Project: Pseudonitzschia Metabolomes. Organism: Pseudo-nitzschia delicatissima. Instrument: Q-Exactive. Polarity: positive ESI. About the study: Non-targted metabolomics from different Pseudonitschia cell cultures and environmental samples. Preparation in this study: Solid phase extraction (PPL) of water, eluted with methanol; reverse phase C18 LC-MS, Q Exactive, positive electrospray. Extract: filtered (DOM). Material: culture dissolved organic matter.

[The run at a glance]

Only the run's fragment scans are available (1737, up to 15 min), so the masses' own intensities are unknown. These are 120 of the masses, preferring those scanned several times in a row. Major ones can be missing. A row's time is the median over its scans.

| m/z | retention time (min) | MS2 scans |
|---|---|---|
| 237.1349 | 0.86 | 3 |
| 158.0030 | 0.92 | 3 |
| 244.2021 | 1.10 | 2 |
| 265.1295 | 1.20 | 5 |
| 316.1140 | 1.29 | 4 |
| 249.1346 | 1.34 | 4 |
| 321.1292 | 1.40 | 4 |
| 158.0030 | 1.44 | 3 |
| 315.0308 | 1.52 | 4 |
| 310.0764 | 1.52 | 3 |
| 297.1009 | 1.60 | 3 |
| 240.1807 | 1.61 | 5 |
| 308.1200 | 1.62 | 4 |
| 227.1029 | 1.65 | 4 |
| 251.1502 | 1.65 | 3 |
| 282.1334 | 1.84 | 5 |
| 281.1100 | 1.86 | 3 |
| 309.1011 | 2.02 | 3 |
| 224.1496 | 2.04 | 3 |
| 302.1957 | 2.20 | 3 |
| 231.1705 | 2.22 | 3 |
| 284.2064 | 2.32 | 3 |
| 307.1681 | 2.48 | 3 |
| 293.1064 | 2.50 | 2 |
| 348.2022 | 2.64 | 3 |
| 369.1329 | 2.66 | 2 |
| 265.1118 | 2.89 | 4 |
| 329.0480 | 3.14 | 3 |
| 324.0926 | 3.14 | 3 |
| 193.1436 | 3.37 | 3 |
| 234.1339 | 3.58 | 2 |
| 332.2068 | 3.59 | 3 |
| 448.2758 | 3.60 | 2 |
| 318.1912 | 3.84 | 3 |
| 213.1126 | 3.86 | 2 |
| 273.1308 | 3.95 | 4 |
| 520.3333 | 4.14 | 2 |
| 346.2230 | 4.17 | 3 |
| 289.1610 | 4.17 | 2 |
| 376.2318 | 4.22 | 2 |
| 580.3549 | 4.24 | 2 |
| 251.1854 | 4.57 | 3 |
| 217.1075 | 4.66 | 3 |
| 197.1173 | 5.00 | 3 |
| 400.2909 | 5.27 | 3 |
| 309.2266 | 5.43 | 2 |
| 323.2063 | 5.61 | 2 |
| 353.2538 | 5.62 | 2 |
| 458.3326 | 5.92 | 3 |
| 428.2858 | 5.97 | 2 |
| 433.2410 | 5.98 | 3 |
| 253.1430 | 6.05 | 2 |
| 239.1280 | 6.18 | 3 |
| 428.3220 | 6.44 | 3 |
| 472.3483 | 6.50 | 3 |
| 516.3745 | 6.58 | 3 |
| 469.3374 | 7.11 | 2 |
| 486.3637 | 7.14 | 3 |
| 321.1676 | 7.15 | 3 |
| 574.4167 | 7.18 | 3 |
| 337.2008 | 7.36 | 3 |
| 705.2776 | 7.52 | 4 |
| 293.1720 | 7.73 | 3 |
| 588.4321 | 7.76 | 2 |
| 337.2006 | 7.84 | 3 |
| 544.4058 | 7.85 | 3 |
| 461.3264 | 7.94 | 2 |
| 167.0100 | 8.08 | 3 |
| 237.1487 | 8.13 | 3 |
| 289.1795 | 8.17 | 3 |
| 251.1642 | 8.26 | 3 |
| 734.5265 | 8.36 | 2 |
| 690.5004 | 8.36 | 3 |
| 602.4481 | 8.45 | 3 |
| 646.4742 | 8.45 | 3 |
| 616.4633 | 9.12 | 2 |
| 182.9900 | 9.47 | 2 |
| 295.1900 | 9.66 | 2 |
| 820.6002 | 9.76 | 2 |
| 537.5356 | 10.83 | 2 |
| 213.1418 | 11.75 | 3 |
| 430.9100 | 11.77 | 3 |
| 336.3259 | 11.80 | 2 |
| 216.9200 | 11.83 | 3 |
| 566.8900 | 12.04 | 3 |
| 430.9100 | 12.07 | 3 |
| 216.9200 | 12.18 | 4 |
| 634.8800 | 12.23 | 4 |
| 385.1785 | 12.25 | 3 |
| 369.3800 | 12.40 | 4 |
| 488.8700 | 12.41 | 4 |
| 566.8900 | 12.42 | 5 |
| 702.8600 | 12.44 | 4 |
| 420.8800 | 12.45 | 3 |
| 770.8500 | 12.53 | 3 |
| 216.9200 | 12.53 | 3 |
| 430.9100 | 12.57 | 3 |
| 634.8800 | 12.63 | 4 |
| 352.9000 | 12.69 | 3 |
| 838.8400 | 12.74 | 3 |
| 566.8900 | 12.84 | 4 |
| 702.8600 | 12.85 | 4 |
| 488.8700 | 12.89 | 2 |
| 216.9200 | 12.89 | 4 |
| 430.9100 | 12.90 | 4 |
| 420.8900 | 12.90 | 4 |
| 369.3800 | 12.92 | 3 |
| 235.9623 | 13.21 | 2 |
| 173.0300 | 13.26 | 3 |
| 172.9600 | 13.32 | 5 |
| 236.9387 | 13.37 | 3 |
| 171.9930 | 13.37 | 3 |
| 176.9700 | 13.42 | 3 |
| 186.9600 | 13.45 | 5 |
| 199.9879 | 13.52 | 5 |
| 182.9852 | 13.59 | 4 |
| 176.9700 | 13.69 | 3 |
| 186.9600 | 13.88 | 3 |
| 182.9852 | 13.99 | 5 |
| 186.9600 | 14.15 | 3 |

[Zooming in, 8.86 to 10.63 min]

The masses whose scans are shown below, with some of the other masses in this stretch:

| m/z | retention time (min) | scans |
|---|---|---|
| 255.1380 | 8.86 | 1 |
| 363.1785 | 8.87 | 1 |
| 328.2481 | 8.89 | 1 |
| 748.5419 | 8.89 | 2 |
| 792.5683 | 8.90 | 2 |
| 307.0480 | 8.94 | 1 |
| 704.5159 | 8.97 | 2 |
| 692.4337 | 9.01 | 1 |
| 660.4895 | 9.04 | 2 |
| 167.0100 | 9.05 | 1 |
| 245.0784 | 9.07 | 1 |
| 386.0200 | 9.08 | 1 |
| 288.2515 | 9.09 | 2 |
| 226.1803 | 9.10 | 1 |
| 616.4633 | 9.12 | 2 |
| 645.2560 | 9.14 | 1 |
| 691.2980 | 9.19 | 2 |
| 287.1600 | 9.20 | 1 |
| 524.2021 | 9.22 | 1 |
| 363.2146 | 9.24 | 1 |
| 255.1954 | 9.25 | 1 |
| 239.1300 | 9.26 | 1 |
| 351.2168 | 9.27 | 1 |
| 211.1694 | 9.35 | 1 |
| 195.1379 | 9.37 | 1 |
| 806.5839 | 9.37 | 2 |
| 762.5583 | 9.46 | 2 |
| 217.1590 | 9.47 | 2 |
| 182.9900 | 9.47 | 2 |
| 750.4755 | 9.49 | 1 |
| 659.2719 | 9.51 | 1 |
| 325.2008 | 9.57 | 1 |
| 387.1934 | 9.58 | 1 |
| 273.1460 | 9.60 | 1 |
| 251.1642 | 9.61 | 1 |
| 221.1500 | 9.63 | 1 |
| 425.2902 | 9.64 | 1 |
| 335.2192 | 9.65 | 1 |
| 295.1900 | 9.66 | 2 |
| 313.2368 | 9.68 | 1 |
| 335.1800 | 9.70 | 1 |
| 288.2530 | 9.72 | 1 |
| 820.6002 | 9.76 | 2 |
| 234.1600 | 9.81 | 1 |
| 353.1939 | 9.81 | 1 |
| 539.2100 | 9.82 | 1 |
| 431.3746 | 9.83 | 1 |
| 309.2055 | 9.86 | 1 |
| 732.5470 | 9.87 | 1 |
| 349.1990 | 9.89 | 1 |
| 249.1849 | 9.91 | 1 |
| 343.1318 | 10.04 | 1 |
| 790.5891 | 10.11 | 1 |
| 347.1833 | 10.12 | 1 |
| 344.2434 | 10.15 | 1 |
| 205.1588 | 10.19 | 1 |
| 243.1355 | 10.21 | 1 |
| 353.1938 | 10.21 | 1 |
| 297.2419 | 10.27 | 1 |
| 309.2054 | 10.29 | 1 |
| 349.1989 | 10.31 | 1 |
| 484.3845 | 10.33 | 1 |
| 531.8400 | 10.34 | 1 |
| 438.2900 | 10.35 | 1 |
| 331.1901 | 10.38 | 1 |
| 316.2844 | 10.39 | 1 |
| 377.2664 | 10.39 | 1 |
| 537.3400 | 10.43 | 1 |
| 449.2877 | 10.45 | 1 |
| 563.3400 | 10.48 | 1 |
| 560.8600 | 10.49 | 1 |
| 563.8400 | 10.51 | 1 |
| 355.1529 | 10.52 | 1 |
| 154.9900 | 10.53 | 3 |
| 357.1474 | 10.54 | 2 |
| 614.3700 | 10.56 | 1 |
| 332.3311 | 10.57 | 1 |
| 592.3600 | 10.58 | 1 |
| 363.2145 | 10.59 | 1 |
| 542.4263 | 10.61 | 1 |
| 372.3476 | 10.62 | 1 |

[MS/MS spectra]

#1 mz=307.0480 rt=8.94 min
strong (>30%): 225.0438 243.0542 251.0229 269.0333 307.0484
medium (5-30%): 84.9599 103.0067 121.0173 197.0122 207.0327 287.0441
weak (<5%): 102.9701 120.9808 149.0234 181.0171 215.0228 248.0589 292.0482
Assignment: Likely metal adduct ion. (p = 0.87)

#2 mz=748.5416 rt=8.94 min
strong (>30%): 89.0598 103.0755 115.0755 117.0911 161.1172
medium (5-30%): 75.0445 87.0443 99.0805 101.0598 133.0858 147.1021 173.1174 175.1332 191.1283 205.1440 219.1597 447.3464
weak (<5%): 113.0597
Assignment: Ion C36H78NO14+, likely [M+NH4]+ of C36H74O14; structure open. (p = 0.78). Likely class: Organooxygen compounds.
Peaks:
  219.1597 = C11H23O4+
  205.1440 = C10H21O4+
  191.1283 = C9H19O4+
  175.1332 = C9H19O3+
  173.1174 = C9H17O3+
  161.1172 = C8H17O3+
  147.1021 = C7H15O3+
  133.0858 = C6H13O3+
  117.0911 = C6H13O2+
  115.0755 = C6H11O2+
  113.0597 = C6H9O2+
  103.0755 = C5H11O2+
  101.0598 = C5H9O2+
  99.0805 = C6H11O+
  89.0598 = C4H9O2+
  87.0443 = C4H7O2+
  75.0445 = C3H7O2+

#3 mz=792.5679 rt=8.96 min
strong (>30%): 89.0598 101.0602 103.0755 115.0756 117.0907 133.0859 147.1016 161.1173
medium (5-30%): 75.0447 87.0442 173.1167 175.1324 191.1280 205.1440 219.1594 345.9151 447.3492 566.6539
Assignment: Tentative composition C38H82NO15+. (p = 0.53).
Peaks:
  219.1594 = C11H23O4+
  205.1440 = C10H21O4+
  191.1280 = C9H19O4+
  175.1324 = C9H19O3+
  173.1167 = C9H17O3+
  161.1173 = C8H17O3+
  147.1016 = C7H15O3+
  133.0859 = C6H13O3+
  117.0907 = C6H13O2+
  115.0756 = C6H11O2+
  103.0755 = C5H11O2+
  101.0602 = C5H9O2+
  89.0598 = C4H9O2+
  87.0442 = C4H7O2+
  75.0447 = C3H7O2+

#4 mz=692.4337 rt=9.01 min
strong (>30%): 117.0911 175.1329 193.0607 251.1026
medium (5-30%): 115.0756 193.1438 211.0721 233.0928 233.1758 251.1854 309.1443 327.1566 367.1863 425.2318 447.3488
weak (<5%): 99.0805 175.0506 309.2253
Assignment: Tentative composition C33H62N3O12+. (p = 0.61).
Peaks:
  447.3488 = C28H47O4+
  367.1863 = C18H27N2O6+
  327.1566 = C15H23N2O6+
  309.1443 = C15H21N2O5+
  251.1854 = C12H27O5+
  251.1026 = C12H15N2O4+
  233.1758 = C12H25O4+
  233.0928 = C12H13N2O3+
  211.0721 = C9H11N2O4+
  193.1438 = C9H21O4+
  193.0607 = C9H9N2O3+
  175.1329 = C9H19O3+
  117.0911 = C6H13O2+
  115.0756 = C6H11O2+

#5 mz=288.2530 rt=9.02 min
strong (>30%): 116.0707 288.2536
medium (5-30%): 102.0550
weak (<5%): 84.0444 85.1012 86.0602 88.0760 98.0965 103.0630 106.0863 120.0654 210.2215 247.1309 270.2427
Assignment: Tentatively 2-(dodecylamino)-3-hydroxybutanoic acid, CCCCCCCCCCCCNC(C(=O)O)C(C)O or a related isomer (C16H33NO3, [M+H]+). (p = 0.59).
Peaks:
  288.2536 = C16H34NO3+ (precursor)
  270.2427 = C16H32NO2+ (H2O lost)
  210.2215 = C14H28N+ (C2H6O3 lost)
  116.0707 = C5H10NO2+
  106.0863 = C4H12NO2+
  102.0550 = C4H8NO2+
  88.0760 = C4H10NO+

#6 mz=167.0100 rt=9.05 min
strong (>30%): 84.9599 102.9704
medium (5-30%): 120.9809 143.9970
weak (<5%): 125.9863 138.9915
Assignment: Probably not a sample metabolite as such: calcium adduct ion, CaC3H8N2O2Na+. (p = 0.86)

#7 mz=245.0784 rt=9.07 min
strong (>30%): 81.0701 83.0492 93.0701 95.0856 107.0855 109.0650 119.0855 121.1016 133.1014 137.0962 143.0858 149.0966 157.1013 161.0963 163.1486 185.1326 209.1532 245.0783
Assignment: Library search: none. No confident formula. By mass alone: 149.0966 C10H13O+, 143.0858 C11H11+, 137.0962 C9H13O+, 133.1014 C10H13+, 121.1016 C9H13+, 119.0855 C9H11+, 109.0650 C7H9O+, 107.0855 C8H11+, 95.0856 C7H11+, 93.0701 C7H9+, 83.0492 C5H7O+, 81.0701 C6H9+.

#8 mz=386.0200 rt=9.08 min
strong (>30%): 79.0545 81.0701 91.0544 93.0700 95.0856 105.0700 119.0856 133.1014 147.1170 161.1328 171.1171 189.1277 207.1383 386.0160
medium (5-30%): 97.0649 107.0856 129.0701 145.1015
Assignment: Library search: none. No confident formula. By mass alone: 171.1171 C13H15+, 161.1328 C12H17+, 147.1170 C11H15+, 145.1015 C11H13+, 133.1014 C10H13+, 129.0701 C10H9+, 119.0856 C9H11+, 107.0856 C8H11+, 105.0700 C8H9+, 97.0649 C6H9O+, 95.0856 C7H11+, 93.0700 C7H9+, 91.0544 C7H7+, 81.0701 C6H9+, 79.0545 C6H7+. Commonly read as 91.0544 (benzyl or tropylium), though other structures fit.

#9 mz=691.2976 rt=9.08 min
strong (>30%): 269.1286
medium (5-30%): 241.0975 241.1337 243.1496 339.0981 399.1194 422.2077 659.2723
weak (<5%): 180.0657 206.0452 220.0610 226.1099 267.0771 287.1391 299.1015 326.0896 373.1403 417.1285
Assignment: Tentative composition C36H43N4O10+. (p = 0.65).
Peaks:
  659.2723 = C35H39N4O9+ (CH4O lost)
  422.2077 = C24H28N3O4+
  399.1194 = C20H19N2O7+
  373.1403 = C19H21N2O6+
  339.0981 = C18H15N2O5+
  287.1391 = C16H19N2O3+
  269.1286 = C16H17N2O2+
  243.1496 = C15H19N2O+
  241.1337 = C15H17N2O+
  241.0975 = C14H13N2O2+

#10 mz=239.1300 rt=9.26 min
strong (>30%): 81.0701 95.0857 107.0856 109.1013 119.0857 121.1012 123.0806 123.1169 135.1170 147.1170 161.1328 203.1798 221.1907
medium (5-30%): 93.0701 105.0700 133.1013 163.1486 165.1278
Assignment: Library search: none. No confident formula. By mass alone: 165.1278 C11H17O+, 163.1486 C12H19+, 161.1328 C12H17+, 147.1170 C11H15+, 135.1170 C10H15+, 133.1013 C10H13+, 123.1169 C9H15+, 121.1012 C9H13+, 119.0857 C9H11+, 109.1013 C8H13+, 107.0856 C8H11+, 105.0700 C8H9+, 95.0857 C7H11+, 93.0701 C7H9+, 81.0701 C6H9+.

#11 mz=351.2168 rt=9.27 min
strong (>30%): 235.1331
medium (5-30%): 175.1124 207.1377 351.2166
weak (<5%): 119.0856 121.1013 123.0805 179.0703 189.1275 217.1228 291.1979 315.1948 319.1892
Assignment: Ion C20H31O5+, likely [M+H]+ of C20H30O5; structure open. (p = 0.73).
Peaks:
  351.2166 = C20H31O5+ (precursor)
  235.1331 = C14H19O3+
  207.1377 = C13H19O2+
  189.1275 = C13H17O+
  175.1124 = C12H15O+

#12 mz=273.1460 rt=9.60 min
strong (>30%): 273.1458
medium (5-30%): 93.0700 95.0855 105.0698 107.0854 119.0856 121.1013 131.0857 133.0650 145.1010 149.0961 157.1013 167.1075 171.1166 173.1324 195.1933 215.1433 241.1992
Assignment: Ion C15H22NaO3+, likely [M+Na]+ of C15H22O3; structure open. (p = 0.92).
Peaks:
  273.1458 = C15H22NaO3+ (precursor)
  215.1433 = C15H19O+
  173.1324 = C13H17+
  171.1166 = C13H15+
  167.1075 = C10H15O2+
  157.1013 = C12H13+
  149.0961 = C10H13O+
  145.1010 = C11H13+
  133.0650 = C9H9O+
  131.0857 = C10H11+
  121.1013 = C9H13+
  119.0856 = C9H11+
  107.0854 = C8H11+
  105.0698 = C8H9+
  95.0855 = C7H11+
  93.0700 = C7H9+

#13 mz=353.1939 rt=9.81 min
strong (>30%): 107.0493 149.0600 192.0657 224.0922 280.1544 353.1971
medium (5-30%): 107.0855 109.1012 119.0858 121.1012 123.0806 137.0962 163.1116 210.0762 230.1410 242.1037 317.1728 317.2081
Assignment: Tentative composition C17H30NaO6+. Another ion of the same compound would help confirm this. Much of the strong signal is not assigned to this ion.

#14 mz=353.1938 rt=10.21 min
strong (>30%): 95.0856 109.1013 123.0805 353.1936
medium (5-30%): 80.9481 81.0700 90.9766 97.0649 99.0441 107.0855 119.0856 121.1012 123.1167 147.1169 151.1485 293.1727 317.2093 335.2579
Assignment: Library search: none. No confident formula. Precursor loses C2H4O2 to 293.1727. By mass alone: 151.1485 C11H19+, 147.1169 C11H15+, 123.1167 C9H15+, 123.0805 C8H11O+, 121.1012 C9H13+, 119.0856 C9H11+, 109.1013 C8H13+, 107.0855 C8H11+, 99.0441 C5H7O2+, 97.0649 C6H9O+, 95.0856 C7H11+, 81.0700 C6H9+.

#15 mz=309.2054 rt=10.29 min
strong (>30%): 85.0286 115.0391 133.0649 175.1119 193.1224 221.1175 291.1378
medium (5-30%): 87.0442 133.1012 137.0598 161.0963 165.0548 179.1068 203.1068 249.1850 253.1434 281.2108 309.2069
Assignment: Ion C18H29O4+, likely [M+H]+ of C18H28O4; structure open. (p = 0.81).
Peaks:
  309.2069 = C18H29O4+ (precursor)
  281.2108 = C17H29O3+ (CO lost)
  253.1434 = C14H21O4+ (C4H8 lost)
  249.1850 = C16H25O2+ (C2H4O2 lost)
  221.1175 = C13H17O3+ (C5H12O lost)
  193.1224 = C12H17O2+
  179.1068 = C11H15O2+
  175.1119 = C12H15O+
  165.0548 = C9H9O3+
  161.0963 = C11H13O+
  137.0598 = C8H9O2+
  133.1012 = C10H13+
  133.0649 = C9H9O+
  115.0391 = C5H7O3+
  87.0442 = C4H7O2+
  85.0286 = C4H5O2+

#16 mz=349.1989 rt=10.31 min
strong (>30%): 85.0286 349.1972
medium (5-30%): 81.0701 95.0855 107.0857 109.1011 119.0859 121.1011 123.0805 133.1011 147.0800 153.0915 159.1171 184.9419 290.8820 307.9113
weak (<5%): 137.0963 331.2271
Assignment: Tentative composition C18H30NaO5+. Another ion of the same compound would help confirm this. (p = 0.54).
Peaks:
  349.1972 = C18H30NaO5+ (precursor)
  159.1171 = C12H15+
  153.0915 = C9H13O2+
  147.0800 = C10H11O+
  137.0963 = C9H13O+
  133.1011 = C10H13+
  123.0805 = C8H11O+
  121.1011 = C9H13+
  119.0859 = C9H11+
  109.1011 = C8H13+
  107.0857 = C8H11+
  95.0855 = C7H11+
  85.0286 = C4H5O2+
  81.0701 = C6H9+

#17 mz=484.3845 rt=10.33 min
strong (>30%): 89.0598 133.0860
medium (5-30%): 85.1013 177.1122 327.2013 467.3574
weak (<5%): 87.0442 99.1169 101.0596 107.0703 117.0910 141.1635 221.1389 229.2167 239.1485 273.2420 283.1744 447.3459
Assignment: Tentatively CCCCCCCCCCOCCOCCOCCOCCOCCOCCOCCO or a related isomer (C24H50O8, [M+NH4]+). (p = 0.65). Likely class: Organooxygen compounds.
Peaks:
  467.3574 = C24H51O8+ (NH3 lost)
  327.2013 = C14H31O8+
  239.1485 = C10H23O6+
  177.1122 = C8H17O4+
  133.0860 = C6H13O3+
  89.0598 = C4H9O2+
  85.1013 = C6H13+

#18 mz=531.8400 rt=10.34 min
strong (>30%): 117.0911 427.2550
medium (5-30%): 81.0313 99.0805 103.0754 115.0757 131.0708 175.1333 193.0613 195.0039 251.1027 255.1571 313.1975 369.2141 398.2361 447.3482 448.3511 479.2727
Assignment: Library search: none. No confident formula. By mass alone: 131.0708 C6H11O3+, 117.0911 C6H13O2+, 115.0757 C6H11O2+, 103.0754 C5H11O2+, 99.0805 C6H11O+.

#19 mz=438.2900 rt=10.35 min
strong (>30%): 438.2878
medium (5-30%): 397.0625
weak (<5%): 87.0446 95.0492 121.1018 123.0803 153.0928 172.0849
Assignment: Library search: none. No confident formula. By mass alone: 121.1018 C9H13+, 95.0492 C6H7O+, 87.0446 C4H7O2+.

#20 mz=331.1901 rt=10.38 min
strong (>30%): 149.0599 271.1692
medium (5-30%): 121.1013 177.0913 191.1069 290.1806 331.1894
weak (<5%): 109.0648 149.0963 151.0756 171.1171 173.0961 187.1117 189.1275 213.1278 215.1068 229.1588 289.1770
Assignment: Ion C20H27O4+, likely [M+H]+ of C20H26O4; structure open. (p = 0.83).
Peaks:
  331.1894 = C20H27O4+ (precursor)
  271.1692 = C18H23O2+ (C2H4O2 lost)
  229.1588 = C16H21O+
  191.1069 = C12H15O2+
  177.0913 = C11H13O2+
  149.0599 = C9H9O2+
  121.1013 = C9H13+

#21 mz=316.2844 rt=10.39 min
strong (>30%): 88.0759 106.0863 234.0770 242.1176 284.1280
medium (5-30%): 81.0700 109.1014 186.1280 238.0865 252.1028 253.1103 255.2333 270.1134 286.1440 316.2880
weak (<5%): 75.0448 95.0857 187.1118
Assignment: Ion C18H38NO3+, likely [M+H]+ of C18H37NO3; structure open.

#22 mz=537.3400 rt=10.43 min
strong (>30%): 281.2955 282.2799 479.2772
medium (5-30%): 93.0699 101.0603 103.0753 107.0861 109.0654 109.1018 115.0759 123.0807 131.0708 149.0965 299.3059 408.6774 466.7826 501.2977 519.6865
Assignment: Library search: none. No confident formula. By mass alone: 149.0965 C10H13O+, 131.0708 C6H11O3+, 123.0807 C8H11O+, 115.0759 C6H11O2+, 109.1018 C8H13+, 109.0654 C7H9O+, 107.0861 C8H11+, 103.0753 C5H11O2+, 101.0603 C5H9O2+, 93.0699 C7H9+.

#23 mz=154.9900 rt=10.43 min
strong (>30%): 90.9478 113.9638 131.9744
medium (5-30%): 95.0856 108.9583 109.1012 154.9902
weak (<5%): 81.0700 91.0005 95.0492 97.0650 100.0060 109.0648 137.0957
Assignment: Probably not a sample metabolite as such: iron adduct ion, FeC4H7N2O+. (p = 0.92)

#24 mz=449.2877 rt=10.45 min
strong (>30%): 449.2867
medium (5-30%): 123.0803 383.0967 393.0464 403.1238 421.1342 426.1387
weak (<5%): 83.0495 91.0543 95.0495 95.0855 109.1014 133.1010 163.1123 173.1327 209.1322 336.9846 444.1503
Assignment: Tentative composition C24H42NaO6+. Another ion of the same compound would help confirm this.

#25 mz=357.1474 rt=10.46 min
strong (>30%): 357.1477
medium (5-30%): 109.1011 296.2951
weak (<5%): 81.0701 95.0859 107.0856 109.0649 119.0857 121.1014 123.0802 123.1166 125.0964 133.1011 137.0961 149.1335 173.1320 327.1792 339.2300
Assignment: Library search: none. No confident formula. By mass alone: 173.1320 C13H17+, 137.0961 C9H13O+, 133.1011 C10H13+, 125.0964 C8H13O+, 123.1166 C9H15+, 121.1014 C9H13+, 119.0857 C9H11+, 109.1011 C8H13+, 109.0649 C7H9O+, 107.0856 C8H11+, 95.0859 C7H11+, 81.0701 C6H9+.

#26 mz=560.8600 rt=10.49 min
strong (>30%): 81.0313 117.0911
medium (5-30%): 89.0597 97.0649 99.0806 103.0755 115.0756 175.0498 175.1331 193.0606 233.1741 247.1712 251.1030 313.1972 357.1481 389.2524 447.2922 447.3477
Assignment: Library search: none. No confident formula. By mass alone: 117.0911 C6H13O2+, 115.0756 C6H11O2+, 103.0755 C5H11O2+, 99.0806 C6H11O+, 97.0649 C6H9O+, 89.0597 C4H9O2+.

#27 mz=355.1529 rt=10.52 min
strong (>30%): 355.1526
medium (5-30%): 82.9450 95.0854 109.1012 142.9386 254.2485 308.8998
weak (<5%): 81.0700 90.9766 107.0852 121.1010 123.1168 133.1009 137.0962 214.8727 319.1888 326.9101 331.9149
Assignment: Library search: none. No confident formula. By mass alone: 137.0962 C9H13O+, 133.1009 C10H13+, 123.1168 C9H15+, 121.1010 C9H13+, 109.1012 C8H13+, 107.0852 C8H11+, 95.0854 C7H11+, 81.0700 C6H9+.

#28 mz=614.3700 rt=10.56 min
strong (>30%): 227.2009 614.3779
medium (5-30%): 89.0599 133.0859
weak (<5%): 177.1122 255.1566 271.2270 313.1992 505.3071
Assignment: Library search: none. No confident formula. By mass alone: 133.0859 C6H13O3+, 89.0599 C4H9O2+.

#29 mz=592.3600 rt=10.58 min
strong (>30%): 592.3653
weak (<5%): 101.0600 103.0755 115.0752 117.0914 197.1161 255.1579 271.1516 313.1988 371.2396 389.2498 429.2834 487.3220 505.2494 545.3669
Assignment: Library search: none. No confident formula. By mass alone: 117.0914 C6H13O2+, 103.0755 C5H11O2+, 101.0600 C5H9O2+.

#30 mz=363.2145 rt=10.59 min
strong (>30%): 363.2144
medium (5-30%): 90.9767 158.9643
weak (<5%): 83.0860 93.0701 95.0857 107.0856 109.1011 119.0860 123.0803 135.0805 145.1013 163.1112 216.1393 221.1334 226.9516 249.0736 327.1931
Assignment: Ion formula C19H32NaO5+; adduct and structure open. Another ion of the same compound would help confirm this.

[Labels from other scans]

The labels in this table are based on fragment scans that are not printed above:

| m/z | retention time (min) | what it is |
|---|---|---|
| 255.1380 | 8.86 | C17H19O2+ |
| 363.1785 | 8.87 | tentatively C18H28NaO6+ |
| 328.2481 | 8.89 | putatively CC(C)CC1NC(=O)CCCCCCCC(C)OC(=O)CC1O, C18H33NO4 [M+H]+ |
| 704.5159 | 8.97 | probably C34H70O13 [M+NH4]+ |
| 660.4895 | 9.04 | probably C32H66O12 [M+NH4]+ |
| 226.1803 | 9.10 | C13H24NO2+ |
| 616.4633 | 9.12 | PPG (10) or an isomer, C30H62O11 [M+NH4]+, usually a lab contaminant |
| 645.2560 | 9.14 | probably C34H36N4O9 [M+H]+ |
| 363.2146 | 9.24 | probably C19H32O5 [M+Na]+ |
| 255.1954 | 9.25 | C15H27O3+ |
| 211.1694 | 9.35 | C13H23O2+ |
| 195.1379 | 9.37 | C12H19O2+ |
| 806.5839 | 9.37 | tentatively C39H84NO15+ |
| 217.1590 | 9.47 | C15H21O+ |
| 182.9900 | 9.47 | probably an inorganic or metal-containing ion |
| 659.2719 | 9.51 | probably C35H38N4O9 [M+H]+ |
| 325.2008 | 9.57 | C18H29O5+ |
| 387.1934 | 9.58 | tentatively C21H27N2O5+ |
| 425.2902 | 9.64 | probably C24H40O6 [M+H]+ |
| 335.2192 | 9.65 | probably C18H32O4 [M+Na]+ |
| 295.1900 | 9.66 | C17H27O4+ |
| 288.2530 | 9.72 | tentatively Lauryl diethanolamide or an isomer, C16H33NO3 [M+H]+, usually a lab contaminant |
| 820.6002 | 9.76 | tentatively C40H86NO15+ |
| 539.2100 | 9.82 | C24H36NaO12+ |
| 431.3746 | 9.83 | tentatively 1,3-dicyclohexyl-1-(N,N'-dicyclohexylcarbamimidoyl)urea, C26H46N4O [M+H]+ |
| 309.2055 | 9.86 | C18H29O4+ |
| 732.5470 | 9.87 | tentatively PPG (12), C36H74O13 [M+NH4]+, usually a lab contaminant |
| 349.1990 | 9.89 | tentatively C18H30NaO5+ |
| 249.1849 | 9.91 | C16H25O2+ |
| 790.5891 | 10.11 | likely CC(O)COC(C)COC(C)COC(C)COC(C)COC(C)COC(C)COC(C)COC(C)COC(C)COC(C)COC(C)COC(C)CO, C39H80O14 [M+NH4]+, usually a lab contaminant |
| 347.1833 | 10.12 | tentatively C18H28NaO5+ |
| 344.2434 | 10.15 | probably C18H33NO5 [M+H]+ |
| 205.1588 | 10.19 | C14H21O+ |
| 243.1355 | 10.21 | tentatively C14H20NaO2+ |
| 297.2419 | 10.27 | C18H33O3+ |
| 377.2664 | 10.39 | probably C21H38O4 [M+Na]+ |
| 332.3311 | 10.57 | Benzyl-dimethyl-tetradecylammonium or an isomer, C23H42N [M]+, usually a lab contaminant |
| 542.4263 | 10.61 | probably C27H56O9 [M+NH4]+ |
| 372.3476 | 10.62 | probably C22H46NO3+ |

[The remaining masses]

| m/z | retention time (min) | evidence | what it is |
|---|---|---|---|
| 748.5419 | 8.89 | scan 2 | probably C36H74O14 [M+NH4]+ |
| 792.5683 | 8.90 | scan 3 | tentatively C38H82NO15+ |
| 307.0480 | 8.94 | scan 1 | probably a metal adduct ion |
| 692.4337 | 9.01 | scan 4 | tentatively C33H62N3O12+ |
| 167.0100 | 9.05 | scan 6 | probably a calcium adduct ion |
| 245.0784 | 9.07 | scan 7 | unknown |
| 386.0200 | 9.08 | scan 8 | unknown |
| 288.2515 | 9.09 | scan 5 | tentatively 2-(dodecylamino)-3-hydroxybutanoic acid or an isomer, C16H33NO3 [M+H]+ |
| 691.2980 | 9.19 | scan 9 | tentatively C36H43N4O10+ |
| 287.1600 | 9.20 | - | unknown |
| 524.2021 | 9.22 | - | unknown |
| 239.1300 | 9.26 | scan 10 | unknown |
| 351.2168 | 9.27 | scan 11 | probably C20H30O5 [M+H]+ |
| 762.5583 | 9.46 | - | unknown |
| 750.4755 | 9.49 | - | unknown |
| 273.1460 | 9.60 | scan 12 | probably C15H22O3 [M+Na]+ |
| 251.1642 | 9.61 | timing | probably [M+H]+ of the molecule that gives 273.1460 (C15H22O3) |
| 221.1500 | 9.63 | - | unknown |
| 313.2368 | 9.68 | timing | probably [M+H]+ of the molecule that gives 335.2192 (C18H32O4) |
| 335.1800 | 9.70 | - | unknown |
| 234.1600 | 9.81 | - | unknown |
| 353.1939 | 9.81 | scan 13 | tentatively C17H30NaO6+ (the spectrum may be mixed) |
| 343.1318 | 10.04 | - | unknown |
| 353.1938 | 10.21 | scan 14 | unknown |
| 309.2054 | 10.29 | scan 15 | probably C18H28O4 [M+H]+ |
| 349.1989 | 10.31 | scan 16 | tentatively C18H30NaO5+ |
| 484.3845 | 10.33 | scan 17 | tentatively CCCCCCCCCCOCCOCCOCCOCCOCCOCCOCCO or an isomer, C24H50O8 [M+NH4]+, usually a lab contaminant |
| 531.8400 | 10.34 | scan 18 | unknown |
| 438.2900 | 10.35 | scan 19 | unknown |
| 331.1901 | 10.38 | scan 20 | probably C20H26O4 [M+H]+ |
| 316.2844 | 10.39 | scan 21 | probably C18H37NO3 [M+H]+ |
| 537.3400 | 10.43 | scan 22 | unknown |
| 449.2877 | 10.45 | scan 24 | tentatively C24H42NaO6+ |
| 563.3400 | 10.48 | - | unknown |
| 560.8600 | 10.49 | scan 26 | unknown |
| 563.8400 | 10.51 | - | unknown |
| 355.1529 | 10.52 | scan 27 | unknown |
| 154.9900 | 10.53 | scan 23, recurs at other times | probably an iron adduct ion (perhaps background, or a peak's tail) |
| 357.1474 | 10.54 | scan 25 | unknown |
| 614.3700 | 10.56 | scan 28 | unknown |
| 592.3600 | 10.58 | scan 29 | unknown |
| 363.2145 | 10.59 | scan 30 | probably C19H32NaO5+ |

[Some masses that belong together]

- At 9.60 min, 2 masses probably come from one molecule, C15H22O3: 273.1460 [M+Na]+ and 251.1642 [M+H]+.
- At 9.65 min, 2 masses probably come from one molecule, C18H32O4: 335.2192 [M+Na]+ and 313.2368 [M+H]+.